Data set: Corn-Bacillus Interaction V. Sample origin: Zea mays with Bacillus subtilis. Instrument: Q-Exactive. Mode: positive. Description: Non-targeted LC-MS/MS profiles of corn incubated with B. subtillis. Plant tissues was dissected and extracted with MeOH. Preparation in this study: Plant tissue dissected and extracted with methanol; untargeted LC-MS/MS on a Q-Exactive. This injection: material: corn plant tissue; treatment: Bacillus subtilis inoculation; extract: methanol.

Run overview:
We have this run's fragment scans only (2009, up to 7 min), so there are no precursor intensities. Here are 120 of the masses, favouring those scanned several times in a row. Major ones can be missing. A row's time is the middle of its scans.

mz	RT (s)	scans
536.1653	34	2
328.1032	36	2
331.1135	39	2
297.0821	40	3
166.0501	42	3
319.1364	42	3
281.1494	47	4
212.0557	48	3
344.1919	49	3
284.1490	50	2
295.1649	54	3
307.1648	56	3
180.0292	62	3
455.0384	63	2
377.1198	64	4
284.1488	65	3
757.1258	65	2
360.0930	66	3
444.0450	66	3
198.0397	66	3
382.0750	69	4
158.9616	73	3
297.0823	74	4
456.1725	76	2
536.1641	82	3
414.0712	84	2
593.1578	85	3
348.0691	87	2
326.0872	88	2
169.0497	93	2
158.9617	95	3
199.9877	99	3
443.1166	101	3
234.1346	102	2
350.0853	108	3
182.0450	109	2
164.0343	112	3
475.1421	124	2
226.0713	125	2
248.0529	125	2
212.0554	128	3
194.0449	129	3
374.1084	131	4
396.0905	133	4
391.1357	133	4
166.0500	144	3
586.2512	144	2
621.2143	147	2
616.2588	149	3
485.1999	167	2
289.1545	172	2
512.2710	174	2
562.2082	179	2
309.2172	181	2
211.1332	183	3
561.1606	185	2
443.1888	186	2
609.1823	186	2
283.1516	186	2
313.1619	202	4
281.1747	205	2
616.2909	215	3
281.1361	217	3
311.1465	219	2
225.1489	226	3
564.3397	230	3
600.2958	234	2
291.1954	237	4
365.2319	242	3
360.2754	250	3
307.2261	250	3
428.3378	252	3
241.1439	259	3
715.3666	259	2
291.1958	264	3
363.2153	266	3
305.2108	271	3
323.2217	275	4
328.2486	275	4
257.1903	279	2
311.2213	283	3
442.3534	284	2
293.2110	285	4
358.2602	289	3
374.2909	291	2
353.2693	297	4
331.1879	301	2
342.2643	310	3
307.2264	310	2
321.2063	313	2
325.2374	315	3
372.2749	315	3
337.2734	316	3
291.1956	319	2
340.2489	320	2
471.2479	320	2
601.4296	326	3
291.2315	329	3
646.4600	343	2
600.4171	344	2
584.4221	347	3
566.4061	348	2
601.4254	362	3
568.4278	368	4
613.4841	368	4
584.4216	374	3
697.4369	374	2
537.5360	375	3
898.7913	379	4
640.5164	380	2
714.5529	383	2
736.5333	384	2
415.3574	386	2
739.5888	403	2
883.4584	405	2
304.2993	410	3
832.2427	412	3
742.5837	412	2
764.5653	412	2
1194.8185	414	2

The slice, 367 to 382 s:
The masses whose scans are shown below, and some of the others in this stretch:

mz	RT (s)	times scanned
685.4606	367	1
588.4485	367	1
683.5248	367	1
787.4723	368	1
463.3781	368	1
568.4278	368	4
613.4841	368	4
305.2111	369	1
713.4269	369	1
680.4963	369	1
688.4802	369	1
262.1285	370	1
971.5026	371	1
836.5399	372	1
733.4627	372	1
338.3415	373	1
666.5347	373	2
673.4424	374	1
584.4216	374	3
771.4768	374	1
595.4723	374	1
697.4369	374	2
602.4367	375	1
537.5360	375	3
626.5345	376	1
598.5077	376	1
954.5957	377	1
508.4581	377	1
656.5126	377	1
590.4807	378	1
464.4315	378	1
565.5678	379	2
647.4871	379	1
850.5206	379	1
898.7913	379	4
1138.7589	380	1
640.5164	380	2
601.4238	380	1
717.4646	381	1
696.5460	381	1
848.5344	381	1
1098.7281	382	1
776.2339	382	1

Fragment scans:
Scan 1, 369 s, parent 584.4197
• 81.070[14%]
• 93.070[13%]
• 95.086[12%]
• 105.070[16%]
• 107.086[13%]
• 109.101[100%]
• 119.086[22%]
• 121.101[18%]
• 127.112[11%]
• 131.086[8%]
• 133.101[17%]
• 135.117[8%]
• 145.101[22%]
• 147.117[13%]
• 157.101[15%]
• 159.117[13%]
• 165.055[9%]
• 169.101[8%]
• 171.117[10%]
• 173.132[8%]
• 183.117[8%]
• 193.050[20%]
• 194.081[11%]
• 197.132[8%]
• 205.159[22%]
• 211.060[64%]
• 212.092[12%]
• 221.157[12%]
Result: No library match. No formula scored well. Small ions: 173.132 C13H17+, 171.117 C13H15+, 169.101 C13H13+, 159.117 C12H15+, 157.101 C12H13+, 147.117 C11H15+, 145.101 C11H13+, 135.117 C10H15+, 133.101 C10H13+, 131.086 C10H11+, 119.086 C9H11+, 109.101 C8H13+, 107.086 C8H11+, 105.070 C8H9+, 95.086 C7H11+, 93.070 C7H9+, 81.070 C6H9+.

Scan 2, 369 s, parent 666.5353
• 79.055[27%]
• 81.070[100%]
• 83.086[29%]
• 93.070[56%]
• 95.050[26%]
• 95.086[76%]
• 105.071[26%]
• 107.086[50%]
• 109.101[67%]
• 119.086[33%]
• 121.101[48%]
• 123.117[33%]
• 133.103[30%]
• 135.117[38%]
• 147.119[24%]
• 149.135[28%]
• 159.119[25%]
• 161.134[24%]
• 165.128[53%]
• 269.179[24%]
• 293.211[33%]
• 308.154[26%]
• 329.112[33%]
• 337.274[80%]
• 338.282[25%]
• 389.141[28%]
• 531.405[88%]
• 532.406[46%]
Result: Best ion formula, uncertain: C39H72NO7+. Confidence 0.56.
Peaks:
- 337.274: C21H37O3+
- 293.211: C18H29O3+
- 269.179: C18H23NO+•
- 165.128: C11H17O+
- 135.117: C10H15+
- 123.117: C9H15+
- 119.086: C9H11+
- 109.101: C8H13+
- 107.086: C8H11+
- 105.071: C8H9+
- 95.086: C7H11+
- 95.050: C6H7O+
- 93.070: C7H9+
- 83.086: C6H11+
- 81.070: C6H9+
- 79.055: C6H7+

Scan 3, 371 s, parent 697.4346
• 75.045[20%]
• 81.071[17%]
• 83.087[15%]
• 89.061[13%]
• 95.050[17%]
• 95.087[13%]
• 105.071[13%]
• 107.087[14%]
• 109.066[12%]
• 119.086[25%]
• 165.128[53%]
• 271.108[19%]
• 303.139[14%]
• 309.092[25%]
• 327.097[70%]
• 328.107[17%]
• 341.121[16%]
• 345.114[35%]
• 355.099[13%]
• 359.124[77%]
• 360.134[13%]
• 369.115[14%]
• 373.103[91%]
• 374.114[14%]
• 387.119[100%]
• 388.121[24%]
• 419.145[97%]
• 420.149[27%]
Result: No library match. No formula scored well. Small ions: 119.086 C9H11+, 95.087 C7H11+, 89.061 C4H9O2+, 83.087 C6H11+, 81.071 C6H9+, 75.045 C3H7O2+.

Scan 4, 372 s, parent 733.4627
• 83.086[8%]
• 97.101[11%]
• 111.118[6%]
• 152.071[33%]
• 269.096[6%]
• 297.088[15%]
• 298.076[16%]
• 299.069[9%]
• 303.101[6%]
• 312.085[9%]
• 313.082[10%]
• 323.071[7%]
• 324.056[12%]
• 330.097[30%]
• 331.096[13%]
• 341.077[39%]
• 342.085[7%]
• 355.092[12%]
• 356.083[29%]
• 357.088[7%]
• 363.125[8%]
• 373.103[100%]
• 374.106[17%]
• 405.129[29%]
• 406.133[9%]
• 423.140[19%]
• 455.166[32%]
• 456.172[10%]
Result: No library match. No formula scored well. Small ions: 97.101 C7H13+, 83.086 C6H11+.

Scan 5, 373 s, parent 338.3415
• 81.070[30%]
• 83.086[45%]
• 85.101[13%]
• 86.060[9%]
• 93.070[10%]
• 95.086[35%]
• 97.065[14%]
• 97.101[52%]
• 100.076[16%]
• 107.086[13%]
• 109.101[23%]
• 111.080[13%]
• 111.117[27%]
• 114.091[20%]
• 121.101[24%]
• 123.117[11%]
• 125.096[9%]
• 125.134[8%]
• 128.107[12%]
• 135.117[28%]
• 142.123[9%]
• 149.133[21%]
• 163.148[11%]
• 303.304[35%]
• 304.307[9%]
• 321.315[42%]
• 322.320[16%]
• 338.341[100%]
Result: C22H44NO+; most likely C22H43NO as [M+H]+. No structure assigned. Confidence 0.97. Likely class: Fatty Acyls.
Peaks:
- 338.341: precursor
- 321.315: C22H41O+ (loss of NH3)
- 303.304: C22H39+ (loss of H2O + NH3)
- 163.148: C12H19+
- 149.133: C11H17+
- 142.123: C8H16NO+
- 135.117: C10H15+
- 128.107: C7H14NO+
- 125.096: C8H13O+
- 123.117: C9H15+
- 114.091: C6H12NO+
- 111.117: C8H15+
- 111.080: C7H11O+
- 109.101: C8H13+
- 107.086: C8H11+
- 100.076: C5H10NO+
- 97.101: C7H13+
- 97.065: C6H9O+
- 95.086: C7H11+
- 93.070: C7H9+
- 86.060: C4H8NO+
- 85.101: C6H13+
- 83.086: C6H11+
- 81.070: C6H9+

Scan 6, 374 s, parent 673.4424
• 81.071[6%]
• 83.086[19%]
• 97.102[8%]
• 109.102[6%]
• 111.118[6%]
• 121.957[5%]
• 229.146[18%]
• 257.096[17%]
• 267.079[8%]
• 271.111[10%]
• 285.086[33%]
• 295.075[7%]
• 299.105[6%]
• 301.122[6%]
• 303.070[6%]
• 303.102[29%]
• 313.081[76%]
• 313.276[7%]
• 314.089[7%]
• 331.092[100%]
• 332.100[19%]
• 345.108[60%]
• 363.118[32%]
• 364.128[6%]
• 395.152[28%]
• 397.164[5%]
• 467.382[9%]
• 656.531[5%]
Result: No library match. Formula candidates: C38H61N2O8+ 0.08. Small ions: 111.118 C8H15+, 109.102 C8H13+, 97.102 C7H13+, 83.086 C6H11+, 81.071 C6H9+.

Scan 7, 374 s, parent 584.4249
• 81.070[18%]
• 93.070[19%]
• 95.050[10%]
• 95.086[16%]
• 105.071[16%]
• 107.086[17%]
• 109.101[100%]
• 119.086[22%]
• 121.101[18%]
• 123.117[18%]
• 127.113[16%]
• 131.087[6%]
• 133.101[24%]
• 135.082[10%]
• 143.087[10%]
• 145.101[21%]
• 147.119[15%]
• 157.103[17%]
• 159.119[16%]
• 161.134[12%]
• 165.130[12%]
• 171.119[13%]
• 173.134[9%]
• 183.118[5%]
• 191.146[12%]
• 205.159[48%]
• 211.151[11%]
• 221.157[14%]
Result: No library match. No formula scored well. Small ions: 145.101 C11H13+, 133.101 C10H13+, 131.087 C10H11+, 123.117 C9H15+, 119.086 C9H11+, 109.101 C8H13+, 107.086 C8H11+, 95.086 C7H11+, 95.050 C6H7O+, 93.070 C7H9+, 81.070 C6H9+.

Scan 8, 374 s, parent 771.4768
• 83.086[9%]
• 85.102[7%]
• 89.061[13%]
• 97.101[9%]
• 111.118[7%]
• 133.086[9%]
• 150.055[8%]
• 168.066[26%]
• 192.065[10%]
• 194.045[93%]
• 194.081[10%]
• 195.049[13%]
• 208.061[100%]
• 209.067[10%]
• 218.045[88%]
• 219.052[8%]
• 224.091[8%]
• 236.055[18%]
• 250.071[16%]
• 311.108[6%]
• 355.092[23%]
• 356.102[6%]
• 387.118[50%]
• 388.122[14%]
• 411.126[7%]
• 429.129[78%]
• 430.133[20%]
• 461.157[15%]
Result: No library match. No formula scored well. Small ions: 97.101 C7H13+, 89.061 C4H9O2+, 85.102 C6H13+, 83.086 C6H11+.

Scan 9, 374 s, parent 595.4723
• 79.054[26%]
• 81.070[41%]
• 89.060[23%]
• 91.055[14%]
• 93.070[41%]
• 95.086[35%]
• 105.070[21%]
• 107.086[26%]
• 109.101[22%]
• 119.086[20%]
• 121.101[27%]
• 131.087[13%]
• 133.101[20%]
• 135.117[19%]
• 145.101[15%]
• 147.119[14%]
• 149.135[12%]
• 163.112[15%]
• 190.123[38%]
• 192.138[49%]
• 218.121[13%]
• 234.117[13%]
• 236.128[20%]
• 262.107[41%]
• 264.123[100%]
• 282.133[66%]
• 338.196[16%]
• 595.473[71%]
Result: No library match. No formula scored well. Small ions: 163.112 C11H15O+, 145.101 C11H13+, 135.117 C10H15+, 133.101 C10H13+, 119.086 C9H11+, 109.101 C8H13+, 107.086 C8H11+, 105.070 C8H9+, 95.086 C7H11+, 93.070 C7H9+, 91.055 C7H7+, 89.060 C4H9O2+, 81.070 C6H9+, 79.054 C6H7+.

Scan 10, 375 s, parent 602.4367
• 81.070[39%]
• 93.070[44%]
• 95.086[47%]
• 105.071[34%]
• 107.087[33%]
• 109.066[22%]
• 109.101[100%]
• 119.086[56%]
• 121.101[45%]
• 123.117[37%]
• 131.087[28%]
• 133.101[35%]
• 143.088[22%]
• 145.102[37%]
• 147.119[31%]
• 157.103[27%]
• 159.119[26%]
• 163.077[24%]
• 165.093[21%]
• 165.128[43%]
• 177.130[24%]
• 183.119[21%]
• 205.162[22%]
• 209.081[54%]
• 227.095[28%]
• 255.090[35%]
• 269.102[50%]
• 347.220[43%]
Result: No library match. No formula scored well. Small ions: 165.128 C11H17O+, 145.102 C11H13+, 133.101 C10H13+, 123.117 C9H15+, 119.086 C9H11+, 109.101 C8H13+, 95.086 C7H11+, 93.070 C7H9+, 81.070 C6H9+.

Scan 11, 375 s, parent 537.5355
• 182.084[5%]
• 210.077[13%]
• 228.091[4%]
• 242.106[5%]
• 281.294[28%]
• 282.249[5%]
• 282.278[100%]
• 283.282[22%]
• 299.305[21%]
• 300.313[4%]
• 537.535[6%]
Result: Tentatively N-[2-(hexadecanoylamino)ethyl]hexadecanamide, CCCCCCCCCCCCCCCC(=O)NCCNC(=O)CCCCCCCCCCCCCCC or a related isomer (C34H68N2O2, [M+H]+). Confidence 0.67. Likely class: Fatty Acyls.
Peaks:
- 537.535: precursor
- 299.305: C18H39N2O+
- 282.278: C18H36NO+
- 281.294: C18H37N2+

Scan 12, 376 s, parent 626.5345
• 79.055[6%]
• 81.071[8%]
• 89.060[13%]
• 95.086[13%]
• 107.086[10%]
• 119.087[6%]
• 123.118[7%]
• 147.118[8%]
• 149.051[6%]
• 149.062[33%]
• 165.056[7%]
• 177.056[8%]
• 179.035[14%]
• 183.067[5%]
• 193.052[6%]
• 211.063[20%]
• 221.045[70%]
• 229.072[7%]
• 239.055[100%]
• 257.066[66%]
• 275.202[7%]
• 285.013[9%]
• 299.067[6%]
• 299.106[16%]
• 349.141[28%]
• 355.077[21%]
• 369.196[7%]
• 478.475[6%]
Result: Best ion formula, uncertain: C37H72NO6+. A better scan would help confirm this.

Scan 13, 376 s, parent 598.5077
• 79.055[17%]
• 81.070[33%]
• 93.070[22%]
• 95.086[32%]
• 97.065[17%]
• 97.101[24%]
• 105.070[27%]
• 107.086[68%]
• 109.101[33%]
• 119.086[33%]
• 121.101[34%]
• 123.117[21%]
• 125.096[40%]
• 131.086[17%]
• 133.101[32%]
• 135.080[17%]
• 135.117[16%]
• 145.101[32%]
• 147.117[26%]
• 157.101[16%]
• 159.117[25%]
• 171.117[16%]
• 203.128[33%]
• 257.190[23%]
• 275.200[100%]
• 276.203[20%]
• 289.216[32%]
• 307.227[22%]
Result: Best ion formula, uncertain: C35H68NO6+. This ion alone may not settle the call. Confidence 0.62.
Peaks:
- 307.227: C19H31O3+
- 289.216: C19H29O2+
- 275.200: C18H27O2+
- 257.190: C18H25O+
- 203.128: C10H19O4+
- 171.117: C13H15+
- 159.117: C12H15+
- 157.101: C12H13+
- 147.117: C11H15+
- 145.101: C11H13+
- 135.117: C10H15+
- 135.080: C9H11O+
- 133.101: C10H13+
- 131.086: C10H11+
- 125.096: C8H13O+
- 123.117: C9H15+
- 119.086: C9H11+
- 109.101: C8H13+
- 107.086: C8H11+
- 105.070: C8H9+
- 97.101: C7H13+
- 97.065: C6H9O+
- 95.086: C7H11+
- 93.070: C7H9+
- 81.070: C6H9+
- 79.055: C6H7+

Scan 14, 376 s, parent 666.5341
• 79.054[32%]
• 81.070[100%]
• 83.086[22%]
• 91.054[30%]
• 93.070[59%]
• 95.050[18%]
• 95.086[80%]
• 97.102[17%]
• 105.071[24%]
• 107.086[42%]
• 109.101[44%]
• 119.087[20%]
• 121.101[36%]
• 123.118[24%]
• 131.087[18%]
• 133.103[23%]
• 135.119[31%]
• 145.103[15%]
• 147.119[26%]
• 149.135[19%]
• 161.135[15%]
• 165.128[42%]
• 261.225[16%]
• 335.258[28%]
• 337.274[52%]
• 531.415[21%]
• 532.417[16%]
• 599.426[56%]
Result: Best ion formula, uncertain: C39H72NO7+. Confidence 0.56.
Peaks:
- 337.274: C21H37O3+
- 335.258: C21H35O3+
- 165.128: C11H17O+
- 109.101: C8H13+
- 107.086: C8H11+
- 97.102: C7H13+
- 95.086: C7H11+
- 95.050: C6H7O+
- 93.070: C7H9+
- 91.054: C7H7+
- 83.086: C6H11+
- 81.070: C6H9+
- 79.054: C6H7+

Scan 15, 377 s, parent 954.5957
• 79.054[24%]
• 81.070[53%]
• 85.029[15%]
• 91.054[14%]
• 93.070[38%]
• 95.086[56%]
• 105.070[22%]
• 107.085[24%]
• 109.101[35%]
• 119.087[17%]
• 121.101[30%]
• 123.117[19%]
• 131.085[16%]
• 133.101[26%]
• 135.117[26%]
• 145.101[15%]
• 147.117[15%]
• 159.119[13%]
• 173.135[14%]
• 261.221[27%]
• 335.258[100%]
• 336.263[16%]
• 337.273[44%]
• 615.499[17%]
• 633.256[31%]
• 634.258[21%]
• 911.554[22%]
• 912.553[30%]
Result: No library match. No formula scored well. Losses from the precursor: C3H6 to 912.553. Small ions: 147.117 C11H15+, 145.101 C11H13+, 135.117 C10H15+, 133.101 C10H13+, 131.085 C10H11+, 123.117 C9H15+, 109.101 C8H13+, 107.085 C8H11+, 105.070 C8H9+, 95.086 C7H11+, 93.070 C7H9+, 91.054 C7H7+, 85.029 C4H5O2+, 81.070 C6H9+, 79.054 C6H7+.

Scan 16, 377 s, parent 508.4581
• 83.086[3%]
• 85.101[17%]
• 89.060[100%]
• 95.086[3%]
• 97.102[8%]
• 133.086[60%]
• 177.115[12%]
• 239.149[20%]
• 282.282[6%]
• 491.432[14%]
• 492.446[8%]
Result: Tentatively 2-[2-[2-[2-(2-octadecoxyethoxy)ethoxy]ethoxy]ethoxy]ethanol, CCCCCCCCCCCCCCCCCCOCCOCCOCCOCCOCCO or a related isomer (C28H58O6, [M+NH4]+). Confidence 0.59. Likely class: Organooxygen compounds.
Peaks:
- 491.432: C28H59O6+ (loss of NH3)
- 239.149: C10H23O6+
- 97.102: C7H13+
- 85.101: C6H13+

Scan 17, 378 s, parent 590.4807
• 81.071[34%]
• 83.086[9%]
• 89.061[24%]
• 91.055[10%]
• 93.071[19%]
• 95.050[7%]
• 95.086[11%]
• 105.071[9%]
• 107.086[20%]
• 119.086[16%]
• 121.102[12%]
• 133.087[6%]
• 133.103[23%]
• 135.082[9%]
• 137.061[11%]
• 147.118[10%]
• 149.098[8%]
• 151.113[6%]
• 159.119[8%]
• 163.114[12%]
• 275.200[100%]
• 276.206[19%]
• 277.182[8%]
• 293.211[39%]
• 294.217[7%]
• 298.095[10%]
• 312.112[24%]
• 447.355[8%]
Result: Best ion formula, uncertain: C36H64NO5+. A better scan would help confirm this. Confidence 0.54.
Peaks:
- 293.211: C18H29O3+
- 275.200: C18H27O2+
- 119.086: C9H11+
- 107.086: C8H11+
- 105.071: C8H9+
- 95.086: C7H11+
- 95.050: C6H7O+
- 93.071: C7H9+
- 91.055: C7H7+
- 83.086: C6H11+
- 81.071: C6H9+

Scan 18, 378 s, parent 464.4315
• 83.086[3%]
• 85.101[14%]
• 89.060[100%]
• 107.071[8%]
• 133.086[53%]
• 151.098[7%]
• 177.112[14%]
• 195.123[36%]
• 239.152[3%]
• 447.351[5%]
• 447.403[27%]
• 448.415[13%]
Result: Tentatively 2-[2-[2-(2-octadecoxyethoxy)ethoxy]ethoxy]ethanol, CCCCCCCCCCCCCCCCCCOCCOCCOCCOCCO or a related isomer (C26H54O5, [M+NH4]+). Confidence 0.69. Likely class: Organooxygen compounds.
Peaks:
- 447.403: C26H55O5+ (loss of NH3)
- 195.123: C8H19O5+
- 107.071: C4H11O3+
- 85.101: C6H13+

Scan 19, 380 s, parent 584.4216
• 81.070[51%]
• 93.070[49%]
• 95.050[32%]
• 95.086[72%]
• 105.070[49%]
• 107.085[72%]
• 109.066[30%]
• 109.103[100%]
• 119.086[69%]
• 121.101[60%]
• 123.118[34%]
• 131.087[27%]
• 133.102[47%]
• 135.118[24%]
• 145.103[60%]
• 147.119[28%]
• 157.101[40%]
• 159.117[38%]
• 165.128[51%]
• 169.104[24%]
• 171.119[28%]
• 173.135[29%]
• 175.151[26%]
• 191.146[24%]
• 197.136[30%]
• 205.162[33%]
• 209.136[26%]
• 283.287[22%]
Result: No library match. No formula scored well. Small ions: 159.117 C12H15+, 157.101 C12H13+, 133.102 C10H13+, 119.086 C9H11+, 107.085 C8H11+, 105.070 C8H9+, 95.086 C7H11+, 95.050 C6H7O+, 93.070 C7H9+, 81.070 C6H9+.

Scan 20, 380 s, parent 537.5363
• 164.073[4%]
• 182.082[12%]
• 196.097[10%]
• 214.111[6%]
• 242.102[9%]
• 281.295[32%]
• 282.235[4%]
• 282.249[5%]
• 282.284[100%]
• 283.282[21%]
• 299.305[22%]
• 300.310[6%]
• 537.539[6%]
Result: Best ion formula, uncertain: C34H69N2O2+. The call may need more than this one scan. Some main peaks are unassigned, so the spectrum may be mixed.

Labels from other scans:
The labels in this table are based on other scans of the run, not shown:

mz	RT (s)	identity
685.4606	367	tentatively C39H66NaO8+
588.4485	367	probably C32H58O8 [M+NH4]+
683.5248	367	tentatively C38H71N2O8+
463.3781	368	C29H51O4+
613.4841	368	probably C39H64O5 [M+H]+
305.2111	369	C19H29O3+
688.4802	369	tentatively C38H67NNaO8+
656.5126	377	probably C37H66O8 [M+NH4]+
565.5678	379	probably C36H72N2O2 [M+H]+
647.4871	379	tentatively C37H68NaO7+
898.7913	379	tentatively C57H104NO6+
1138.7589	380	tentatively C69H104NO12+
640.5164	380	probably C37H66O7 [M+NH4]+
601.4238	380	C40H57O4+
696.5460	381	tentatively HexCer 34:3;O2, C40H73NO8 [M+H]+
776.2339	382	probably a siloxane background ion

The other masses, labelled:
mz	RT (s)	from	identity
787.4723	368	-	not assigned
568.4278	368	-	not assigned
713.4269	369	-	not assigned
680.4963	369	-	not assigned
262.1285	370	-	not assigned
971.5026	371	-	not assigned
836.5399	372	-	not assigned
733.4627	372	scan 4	not assigned
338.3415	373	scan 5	probably C22H43NO [M+H]+
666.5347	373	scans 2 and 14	tentatively C39H72NO7+
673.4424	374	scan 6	not assigned
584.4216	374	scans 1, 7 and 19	not assigned
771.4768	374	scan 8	not assigned
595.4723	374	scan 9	not assigned
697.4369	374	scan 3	not assigned
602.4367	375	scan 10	not assigned
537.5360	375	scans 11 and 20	tentatively N-[2-(hexadecanoylamino)ethyl]hexadecanamide or an isomer, C34H68N2O2 [M+H]+, usually a lab contaminant
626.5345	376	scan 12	tentatively C37H72NO6+
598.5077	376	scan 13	tentatively C35H68NO6+
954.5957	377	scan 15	not assigned
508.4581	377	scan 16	tentatively 2-[2-[2-[2-(2-octadecoxyethoxy)ethoxy]ethoxy]ethoxy]ethanol or an isomer, C28H58O6 [M+NH4]+, usually a lab contaminant
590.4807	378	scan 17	tentatively C36H64NO5+
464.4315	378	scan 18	tentatively 2-[2-[2-(2-octadecoxyethoxy)ethoxy]ethoxy]ethanol or an isomer, C26H54O5 [M+NH4]+, usually a lab contaminant
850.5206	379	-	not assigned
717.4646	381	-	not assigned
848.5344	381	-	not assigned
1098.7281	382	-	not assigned